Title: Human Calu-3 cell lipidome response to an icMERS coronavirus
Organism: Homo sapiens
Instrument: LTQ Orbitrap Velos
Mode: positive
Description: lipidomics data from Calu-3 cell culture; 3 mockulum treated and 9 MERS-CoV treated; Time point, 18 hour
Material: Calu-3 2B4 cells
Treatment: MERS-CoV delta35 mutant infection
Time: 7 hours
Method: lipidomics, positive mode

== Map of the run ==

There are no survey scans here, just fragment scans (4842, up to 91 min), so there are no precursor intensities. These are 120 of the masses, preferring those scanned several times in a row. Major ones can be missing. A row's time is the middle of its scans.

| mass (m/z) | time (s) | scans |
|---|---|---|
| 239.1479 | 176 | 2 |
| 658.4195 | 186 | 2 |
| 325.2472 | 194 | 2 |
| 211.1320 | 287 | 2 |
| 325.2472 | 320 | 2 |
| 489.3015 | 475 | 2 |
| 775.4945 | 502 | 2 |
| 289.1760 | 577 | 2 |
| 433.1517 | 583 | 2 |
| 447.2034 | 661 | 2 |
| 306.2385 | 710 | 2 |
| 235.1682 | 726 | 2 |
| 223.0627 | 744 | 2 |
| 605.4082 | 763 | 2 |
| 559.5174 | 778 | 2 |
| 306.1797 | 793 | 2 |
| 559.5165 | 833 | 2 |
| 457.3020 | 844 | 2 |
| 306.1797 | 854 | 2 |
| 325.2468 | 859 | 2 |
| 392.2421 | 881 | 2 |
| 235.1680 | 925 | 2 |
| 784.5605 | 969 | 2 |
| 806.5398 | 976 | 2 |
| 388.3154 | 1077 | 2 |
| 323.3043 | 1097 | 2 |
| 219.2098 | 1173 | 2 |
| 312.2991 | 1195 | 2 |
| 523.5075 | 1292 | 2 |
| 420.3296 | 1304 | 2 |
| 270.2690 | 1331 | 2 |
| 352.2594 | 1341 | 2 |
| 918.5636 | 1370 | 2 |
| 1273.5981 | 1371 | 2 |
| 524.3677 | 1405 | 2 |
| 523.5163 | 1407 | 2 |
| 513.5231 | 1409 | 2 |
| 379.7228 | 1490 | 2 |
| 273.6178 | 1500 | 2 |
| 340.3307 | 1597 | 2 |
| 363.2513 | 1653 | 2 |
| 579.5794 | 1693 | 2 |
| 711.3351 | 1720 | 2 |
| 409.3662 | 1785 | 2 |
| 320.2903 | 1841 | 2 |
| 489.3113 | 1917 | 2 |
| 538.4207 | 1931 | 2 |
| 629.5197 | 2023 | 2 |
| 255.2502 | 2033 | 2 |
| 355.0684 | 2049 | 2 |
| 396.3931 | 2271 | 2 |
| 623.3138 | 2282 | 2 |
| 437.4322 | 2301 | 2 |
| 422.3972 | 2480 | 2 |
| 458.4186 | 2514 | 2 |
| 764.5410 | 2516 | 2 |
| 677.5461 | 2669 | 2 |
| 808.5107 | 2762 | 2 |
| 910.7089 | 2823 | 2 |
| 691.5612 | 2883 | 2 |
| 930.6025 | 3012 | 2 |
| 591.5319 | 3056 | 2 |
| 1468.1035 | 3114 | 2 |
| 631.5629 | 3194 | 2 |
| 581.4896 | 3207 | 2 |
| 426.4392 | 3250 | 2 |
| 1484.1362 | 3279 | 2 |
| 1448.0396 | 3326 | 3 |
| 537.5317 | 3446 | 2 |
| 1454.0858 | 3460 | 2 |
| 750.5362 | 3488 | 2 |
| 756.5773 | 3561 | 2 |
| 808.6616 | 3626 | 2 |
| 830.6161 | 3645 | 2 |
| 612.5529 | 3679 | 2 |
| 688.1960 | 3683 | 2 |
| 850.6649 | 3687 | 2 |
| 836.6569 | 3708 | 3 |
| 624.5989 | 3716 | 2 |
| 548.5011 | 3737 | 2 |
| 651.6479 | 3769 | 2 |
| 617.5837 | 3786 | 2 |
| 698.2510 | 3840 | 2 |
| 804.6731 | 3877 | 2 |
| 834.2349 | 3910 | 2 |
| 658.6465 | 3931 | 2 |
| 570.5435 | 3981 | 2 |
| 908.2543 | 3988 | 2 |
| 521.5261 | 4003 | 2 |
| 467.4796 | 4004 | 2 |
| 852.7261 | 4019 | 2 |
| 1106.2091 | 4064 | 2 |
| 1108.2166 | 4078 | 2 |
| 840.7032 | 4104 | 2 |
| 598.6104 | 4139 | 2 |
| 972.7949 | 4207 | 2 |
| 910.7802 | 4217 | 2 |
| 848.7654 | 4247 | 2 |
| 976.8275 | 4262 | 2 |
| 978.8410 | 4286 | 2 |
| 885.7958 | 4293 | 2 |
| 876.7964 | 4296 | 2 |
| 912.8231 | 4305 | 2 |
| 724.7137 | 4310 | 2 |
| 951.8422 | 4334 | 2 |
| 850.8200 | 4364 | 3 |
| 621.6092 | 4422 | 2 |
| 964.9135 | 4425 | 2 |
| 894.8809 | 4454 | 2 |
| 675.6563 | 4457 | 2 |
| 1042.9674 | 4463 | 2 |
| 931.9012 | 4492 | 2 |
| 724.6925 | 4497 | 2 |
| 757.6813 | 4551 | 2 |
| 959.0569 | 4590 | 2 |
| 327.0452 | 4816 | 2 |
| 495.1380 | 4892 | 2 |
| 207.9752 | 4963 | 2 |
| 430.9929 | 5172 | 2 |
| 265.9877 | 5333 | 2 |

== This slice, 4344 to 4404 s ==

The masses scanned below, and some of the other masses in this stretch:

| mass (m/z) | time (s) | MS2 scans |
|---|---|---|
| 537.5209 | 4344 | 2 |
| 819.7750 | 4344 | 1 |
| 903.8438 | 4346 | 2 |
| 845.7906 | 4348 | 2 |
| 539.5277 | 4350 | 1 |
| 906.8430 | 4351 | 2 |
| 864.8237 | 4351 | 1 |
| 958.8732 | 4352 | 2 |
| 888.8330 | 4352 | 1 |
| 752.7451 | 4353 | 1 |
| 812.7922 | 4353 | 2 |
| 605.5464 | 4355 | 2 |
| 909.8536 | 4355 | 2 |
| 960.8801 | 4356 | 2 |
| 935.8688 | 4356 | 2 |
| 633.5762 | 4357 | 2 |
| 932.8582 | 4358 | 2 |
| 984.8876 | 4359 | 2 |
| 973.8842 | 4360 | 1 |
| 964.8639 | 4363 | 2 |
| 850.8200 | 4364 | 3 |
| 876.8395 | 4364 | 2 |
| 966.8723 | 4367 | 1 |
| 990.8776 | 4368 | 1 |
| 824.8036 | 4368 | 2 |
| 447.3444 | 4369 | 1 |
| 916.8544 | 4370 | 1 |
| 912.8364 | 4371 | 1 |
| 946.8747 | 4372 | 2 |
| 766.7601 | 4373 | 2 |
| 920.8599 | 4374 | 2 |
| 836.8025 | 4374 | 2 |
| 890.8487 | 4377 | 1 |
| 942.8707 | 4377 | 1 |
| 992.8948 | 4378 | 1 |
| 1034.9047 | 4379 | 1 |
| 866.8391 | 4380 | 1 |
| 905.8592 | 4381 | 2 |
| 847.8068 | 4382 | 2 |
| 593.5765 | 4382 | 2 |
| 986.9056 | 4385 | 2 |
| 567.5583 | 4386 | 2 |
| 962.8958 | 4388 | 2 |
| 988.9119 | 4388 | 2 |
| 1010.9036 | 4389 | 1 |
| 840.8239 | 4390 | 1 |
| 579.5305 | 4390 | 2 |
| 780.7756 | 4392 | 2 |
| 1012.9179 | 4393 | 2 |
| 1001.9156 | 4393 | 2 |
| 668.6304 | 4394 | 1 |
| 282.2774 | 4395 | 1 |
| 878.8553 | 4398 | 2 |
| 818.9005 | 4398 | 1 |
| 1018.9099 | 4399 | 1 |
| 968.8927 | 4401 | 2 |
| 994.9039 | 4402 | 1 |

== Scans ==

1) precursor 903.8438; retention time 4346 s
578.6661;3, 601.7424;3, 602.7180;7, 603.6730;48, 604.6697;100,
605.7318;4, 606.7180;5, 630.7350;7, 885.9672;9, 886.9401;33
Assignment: Ion formula probably C57H111N2O5+. This ion alone may not settle the call.

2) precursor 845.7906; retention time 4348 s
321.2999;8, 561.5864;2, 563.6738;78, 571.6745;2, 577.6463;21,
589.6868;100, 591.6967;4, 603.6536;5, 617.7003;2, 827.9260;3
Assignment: Ion formula probably C55H105O5+. This scan alone may not settle the call.

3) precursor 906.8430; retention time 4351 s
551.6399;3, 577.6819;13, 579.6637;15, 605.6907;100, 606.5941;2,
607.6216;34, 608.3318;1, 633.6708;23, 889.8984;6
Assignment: Ion formula probably C57H112NO6+. This scan alone may not settle the call.

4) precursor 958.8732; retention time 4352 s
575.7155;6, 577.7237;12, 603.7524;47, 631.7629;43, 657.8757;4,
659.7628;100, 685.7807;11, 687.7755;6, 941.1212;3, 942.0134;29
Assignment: Ion formula probably C61H116NO6+. This scan alone may not settle the call.

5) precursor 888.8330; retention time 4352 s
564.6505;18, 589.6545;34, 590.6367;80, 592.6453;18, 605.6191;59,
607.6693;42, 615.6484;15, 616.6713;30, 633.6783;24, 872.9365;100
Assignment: Ion formula probably C57H110NO5+.

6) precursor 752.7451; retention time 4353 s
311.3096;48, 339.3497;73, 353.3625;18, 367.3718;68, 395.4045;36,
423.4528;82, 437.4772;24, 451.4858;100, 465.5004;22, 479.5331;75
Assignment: Ion formula probably C48H98NO4+.

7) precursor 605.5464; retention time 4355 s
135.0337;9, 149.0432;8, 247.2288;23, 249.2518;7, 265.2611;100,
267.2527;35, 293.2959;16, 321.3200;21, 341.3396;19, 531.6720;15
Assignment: Composition C39H73O4+; not identified further. This scan alone may not settle the call.

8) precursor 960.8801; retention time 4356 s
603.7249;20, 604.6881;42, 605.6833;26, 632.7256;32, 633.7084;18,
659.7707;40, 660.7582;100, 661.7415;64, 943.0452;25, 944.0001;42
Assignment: Ion formula probably C61H116NO6+. What was isolated is the M+2 isotope of that ion.

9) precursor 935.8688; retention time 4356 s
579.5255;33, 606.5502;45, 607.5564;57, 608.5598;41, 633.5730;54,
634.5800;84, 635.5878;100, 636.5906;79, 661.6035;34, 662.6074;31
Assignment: Unassigned.

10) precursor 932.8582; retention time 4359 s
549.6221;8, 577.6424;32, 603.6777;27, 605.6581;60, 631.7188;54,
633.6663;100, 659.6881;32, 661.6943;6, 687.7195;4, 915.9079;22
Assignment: Composition C59H114NO6+; not identified further. This scan alone may not settle the call.

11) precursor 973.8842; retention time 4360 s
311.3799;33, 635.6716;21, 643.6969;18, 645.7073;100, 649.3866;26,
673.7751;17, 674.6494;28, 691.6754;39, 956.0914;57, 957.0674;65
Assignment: Ion formula probably C61H117N2O6+. This ion alone may not settle the call.

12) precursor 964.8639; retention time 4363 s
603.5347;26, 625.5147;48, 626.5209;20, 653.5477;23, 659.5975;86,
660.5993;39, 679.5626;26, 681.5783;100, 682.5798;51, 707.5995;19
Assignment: Ion formula probably C63H114NO5+. This scan alone may not settle the call.
Fragment ions: m/z 603.5347 C39H71O4+; m/z 653.5477 C43H73O4+; m/z 659.5975 C43H79O4+; m/z 679.5626 C45H75O4+; m/z 681.5783 C45H77O4+; m/z 707.5995 C47H79O4+

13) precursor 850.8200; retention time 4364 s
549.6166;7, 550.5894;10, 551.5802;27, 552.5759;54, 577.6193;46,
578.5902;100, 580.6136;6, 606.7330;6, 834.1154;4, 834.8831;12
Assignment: Ion formula probably C54H108NO5+. This scan alone may not settle the call.

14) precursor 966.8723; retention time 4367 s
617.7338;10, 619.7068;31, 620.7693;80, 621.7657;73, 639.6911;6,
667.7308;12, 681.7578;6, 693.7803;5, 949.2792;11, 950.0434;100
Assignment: Ion formula probably C63H114NO5+. What was isolated is the M+2 isotope of that ion.

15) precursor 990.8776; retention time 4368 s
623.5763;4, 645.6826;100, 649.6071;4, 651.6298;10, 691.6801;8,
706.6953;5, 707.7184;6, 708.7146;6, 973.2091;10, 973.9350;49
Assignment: Ion formula probably C65H116NO5+. This scan alone may not settle the call.

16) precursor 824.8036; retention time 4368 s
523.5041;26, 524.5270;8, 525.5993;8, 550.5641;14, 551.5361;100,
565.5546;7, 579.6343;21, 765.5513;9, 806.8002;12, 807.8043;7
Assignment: Ion formula probably C52H106NO5+.

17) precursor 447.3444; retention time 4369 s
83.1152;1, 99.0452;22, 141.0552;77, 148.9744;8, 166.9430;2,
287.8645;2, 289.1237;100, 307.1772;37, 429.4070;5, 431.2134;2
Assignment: Ion formula probably C28H47O4+. This scan alone may not settle the call. Some main peaks are unassigned, so the spectrum may be mixed.

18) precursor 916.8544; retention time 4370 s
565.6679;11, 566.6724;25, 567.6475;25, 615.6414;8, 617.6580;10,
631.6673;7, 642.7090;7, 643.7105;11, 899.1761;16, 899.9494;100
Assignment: Ion formula probably C59H112NO5+. What was isolated is the M+2 isotope of that ion.

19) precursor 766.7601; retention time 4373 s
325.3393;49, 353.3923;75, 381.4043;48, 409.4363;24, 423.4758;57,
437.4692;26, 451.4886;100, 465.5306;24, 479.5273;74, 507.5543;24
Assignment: Ion formula probably C49H100NO4+.

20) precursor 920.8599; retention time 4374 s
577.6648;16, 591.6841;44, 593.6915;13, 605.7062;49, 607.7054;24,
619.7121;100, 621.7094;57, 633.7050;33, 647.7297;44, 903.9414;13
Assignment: Ion formula probably C58H114NO6+. This scan alone may not settle the call.

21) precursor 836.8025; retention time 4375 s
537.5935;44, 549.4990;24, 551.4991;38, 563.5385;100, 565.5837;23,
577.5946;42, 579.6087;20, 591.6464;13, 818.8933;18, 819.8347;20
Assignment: Ion formula probably C53H106NO5+.

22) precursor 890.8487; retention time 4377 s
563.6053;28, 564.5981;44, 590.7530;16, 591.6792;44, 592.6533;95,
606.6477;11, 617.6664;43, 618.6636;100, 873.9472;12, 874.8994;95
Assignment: Ion formula probably C57H112NO5+.

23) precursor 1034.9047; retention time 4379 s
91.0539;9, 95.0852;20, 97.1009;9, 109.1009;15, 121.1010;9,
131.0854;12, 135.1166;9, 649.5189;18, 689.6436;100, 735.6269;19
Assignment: Ion formula probably C67H120NO6+.
Fragment ions: m/z 91.0539 C7H7+; m/z 95.0852 C7H11+; m/z 97.1009 C7H13+; m/z 109.1009 C8H13+; m/z 121.1010 C9H13+; m/z 131.0854 C10H11+; m/z 135.1166 C10H15+; m/z 649.5189 C43H69O4+; m/z 689.6436 C45H85O4+; m/z 735.6269 C49H83O4+

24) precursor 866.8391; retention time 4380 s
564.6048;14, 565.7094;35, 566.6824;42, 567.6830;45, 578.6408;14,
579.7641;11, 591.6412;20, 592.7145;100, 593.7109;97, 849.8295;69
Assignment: Ion formula probably C55H110NO5+. What was isolated is the M+2 isotope of that ion.

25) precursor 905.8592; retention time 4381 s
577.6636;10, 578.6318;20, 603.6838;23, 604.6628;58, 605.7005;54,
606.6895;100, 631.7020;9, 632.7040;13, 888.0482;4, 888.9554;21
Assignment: Ion formula probably C57H113N2O5+. This scan alone may not settle the call.
Fragment ions: m/z 577.6636 C41H85+; m/z 606.6895 C42H88N+; m/z 632.7040 C44H90N+

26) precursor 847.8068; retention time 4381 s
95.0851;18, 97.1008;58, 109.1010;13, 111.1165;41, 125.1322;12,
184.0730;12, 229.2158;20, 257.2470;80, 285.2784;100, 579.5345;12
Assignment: Ion formula probably C55H107O5+.
Fragment ions: m/z 95.0851 C7H11+; m/z 97.1008 C7H13+; m/z 109.1010 C8H13+; m/z 111.1165 C8H15+; m/z 125.1322 C9H17+; m/z 229.2158 C14H29O2+; m/z 257.2470 C16H33O2+; m/z 285.2784 C18H37O2+; m/z 579.5345 C37H71O4+

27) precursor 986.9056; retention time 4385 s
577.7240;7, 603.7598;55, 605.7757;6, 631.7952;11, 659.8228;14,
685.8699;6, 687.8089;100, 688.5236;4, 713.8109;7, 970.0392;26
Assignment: Ion formula probably C63H120NO6+.

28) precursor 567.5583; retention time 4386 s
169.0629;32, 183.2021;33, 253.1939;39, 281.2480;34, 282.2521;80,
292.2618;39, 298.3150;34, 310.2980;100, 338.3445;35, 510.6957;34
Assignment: Ion formula probably C39H71N2+. This scan alone may not settle the call.

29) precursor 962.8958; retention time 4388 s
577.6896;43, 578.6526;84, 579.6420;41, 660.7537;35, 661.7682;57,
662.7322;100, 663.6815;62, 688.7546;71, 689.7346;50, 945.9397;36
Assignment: Ion formula probably C61H118NO6+. What was isolated is the M+2 isotope of that ion.

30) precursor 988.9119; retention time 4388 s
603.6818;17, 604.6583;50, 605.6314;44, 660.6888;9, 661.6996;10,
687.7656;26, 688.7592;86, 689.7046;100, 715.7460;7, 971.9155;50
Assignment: Ion formula probably C63H120NO6+. What was isolated is the M+2 isotope of that ion.

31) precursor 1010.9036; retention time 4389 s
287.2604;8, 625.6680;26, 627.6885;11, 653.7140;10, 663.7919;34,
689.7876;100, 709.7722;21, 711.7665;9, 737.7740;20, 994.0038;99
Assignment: Ion formula probably C65H120NO6+.

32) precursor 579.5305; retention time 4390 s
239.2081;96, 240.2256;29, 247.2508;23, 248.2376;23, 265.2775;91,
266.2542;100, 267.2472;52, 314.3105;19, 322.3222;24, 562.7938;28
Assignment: Ion formula probably C37H71O4+. This scan alone may not settle the call.

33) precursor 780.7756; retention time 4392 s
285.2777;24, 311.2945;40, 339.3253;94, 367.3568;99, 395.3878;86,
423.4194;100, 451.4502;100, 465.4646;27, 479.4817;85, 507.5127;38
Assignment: Ion formula probably C50H102NO4+.
Fragment ions: m/z 285.2777 C18H37O2+; m/z 311.2945 C20H39O2+; m/z 339.3253 C22H43O2+; m/z 367.3568 C24H47O2+; m/z 395.3878 C26H51O2+; m/z 423.4194 C28H55O2+; m/z 451.4502 C30H59O2+; m/z 465.4646 C31H61O2+; m/z 479.4817 C32H63O2+; m/z 507.5127 C34H67O2+

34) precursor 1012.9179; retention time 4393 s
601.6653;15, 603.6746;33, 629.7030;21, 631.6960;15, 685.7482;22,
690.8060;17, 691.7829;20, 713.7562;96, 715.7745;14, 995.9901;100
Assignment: Composition C65H122NO6+; not identified further. This scan alone may not settle the call.

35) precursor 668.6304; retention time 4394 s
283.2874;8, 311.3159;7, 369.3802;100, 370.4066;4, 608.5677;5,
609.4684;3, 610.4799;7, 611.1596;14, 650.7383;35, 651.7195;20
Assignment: Composition C45H82NO2+; not identified further. This scan alone may not settle the call. Some main peaks are unassigned, so the spectrum may be mixed.

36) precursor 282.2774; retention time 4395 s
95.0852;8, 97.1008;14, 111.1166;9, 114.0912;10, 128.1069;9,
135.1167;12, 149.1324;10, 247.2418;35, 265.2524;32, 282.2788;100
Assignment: A weak lead: FA 18:1 amide, C18H35NO, [M+H]+.
Fragment ions: m/z 95.0852 C7H11+; m/z 97.1008 C7H13+; m/z 111.1166 C8H15+; m/z 114.0912 C6H12NO+; m/z 128.1069 C7H14NO+; m/z 135.1167 C10H15+; m/z 149.1324 C11H17+; m/z 247.2418 C18H31+; m/z 265.2524 C18H33O+; m/z 282.2788 C18H36NO+ precursor

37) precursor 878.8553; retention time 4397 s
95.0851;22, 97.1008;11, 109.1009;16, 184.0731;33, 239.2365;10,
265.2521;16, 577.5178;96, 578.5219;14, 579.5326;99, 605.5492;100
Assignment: Low-mass fragments fit 109.1009 C8H13+, 97.1008 C7H13+, 95.0851 C7H11+.

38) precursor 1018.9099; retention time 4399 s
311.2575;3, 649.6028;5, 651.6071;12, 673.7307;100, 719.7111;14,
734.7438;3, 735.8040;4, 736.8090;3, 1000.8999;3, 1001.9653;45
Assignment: Ion formula probably C67H120NO5+. This scan alone may not settle the call.

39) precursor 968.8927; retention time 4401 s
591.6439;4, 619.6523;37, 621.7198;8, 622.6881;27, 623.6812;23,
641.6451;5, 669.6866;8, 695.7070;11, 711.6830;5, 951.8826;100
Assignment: Ion formula probably C63H118NO5+. This scan alone may not settle the call.

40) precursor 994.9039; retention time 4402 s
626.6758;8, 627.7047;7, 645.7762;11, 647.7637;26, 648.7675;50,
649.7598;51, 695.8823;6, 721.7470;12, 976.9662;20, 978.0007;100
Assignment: Ion formula probably C65H118NO5+. What was isolated is the M+2 isotope of that ion.

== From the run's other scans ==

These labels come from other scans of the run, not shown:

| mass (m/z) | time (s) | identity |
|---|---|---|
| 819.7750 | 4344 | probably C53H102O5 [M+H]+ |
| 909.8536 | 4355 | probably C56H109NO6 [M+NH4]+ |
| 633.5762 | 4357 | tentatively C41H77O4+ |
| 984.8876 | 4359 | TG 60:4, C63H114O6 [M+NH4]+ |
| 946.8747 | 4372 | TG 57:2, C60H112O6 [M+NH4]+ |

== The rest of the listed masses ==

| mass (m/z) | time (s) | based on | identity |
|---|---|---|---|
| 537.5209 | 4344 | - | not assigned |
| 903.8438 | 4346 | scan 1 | tentatively C57H111N2O5+ |
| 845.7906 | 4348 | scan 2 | tentatively C55H105O5+ |
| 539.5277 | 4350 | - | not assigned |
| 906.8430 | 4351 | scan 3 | tentatively C57H112NO6+ |
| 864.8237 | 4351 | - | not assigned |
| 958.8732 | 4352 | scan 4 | tentatively C61H116NO6+ |
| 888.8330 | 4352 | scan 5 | tentatively C57H110NO5+ |
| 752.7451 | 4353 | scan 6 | tentatively C48H98NO4+ |
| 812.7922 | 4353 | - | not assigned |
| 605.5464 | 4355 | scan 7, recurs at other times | probably C39H73O4+ (perhaps background, or a peak's tail) |
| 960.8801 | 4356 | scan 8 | perhaps an isotope peak of C61H116NO6+ |
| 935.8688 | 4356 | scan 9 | not assigned |
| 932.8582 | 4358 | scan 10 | probably C59H114NO6+ |
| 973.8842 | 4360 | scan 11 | tentatively C61H117N2O6+ |
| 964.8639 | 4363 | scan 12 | tentatively C63H114NO5+ |
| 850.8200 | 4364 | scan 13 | tentatively C54H108NO5+ |
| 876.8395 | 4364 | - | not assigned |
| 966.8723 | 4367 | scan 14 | perhaps an isotope peak of C63H114NO5+ |
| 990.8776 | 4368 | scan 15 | tentatively C65H116NO5+ |
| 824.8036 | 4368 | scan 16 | tentatively C52H106NO5+ |
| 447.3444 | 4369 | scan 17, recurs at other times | tentatively C28H47O4+ (the spectrum may be mixed) (perhaps background, or a peak's tail) |
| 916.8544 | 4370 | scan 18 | perhaps an isotope peak of C59H112NO5+ |
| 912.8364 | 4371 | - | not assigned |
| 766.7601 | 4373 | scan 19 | tentatively C49H100NO4+ |
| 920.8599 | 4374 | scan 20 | tentatively C58H114NO6+ |
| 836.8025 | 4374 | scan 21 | tentatively C53H106NO5+ |
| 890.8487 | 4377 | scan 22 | tentatively C57H112NO5+ |
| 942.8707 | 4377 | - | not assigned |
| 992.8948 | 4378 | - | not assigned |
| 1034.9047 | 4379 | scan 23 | tentatively C67H120NO6+ |
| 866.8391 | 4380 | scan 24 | perhaps an isotope peak of C55H110NO5+ |
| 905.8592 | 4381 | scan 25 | tentatively C57H113N2O5+ |
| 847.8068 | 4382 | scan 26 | tentatively C55H107O5+ |
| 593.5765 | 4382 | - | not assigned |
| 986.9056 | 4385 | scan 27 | tentatively C63H120NO6+ |
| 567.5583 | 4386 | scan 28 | tentatively C39H71N2+ |
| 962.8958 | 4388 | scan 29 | perhaps an isotope peak of C61H118NO6+ |
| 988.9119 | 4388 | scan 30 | perhaps an isotope peak of C63H120NO6+ |
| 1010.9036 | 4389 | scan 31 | tentatively C65H120NO6+ |
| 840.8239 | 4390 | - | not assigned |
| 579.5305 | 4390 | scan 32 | tentatively C37H71O4+ |
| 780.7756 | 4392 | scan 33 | tentatively C50H102NO4+ |
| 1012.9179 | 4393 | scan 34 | probably C65H122NO6+ |
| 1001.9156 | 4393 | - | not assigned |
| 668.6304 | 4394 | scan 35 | probably C45H82NO2+ (the spectrum may be mixed) |
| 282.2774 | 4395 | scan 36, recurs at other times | tentatively FA 18:1 amide, C18H35NO [M+H]+, usually a lab contaminant (perhaps background, or a peak's tail) |
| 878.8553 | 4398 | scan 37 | not assigned |
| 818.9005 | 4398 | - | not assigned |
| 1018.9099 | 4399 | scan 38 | tentatively C67H120NO5+ |
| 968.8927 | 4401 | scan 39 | tentatively C63H118NO5+ |
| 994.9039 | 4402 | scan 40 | perhaps an isotope peak of C65H118NO5+ |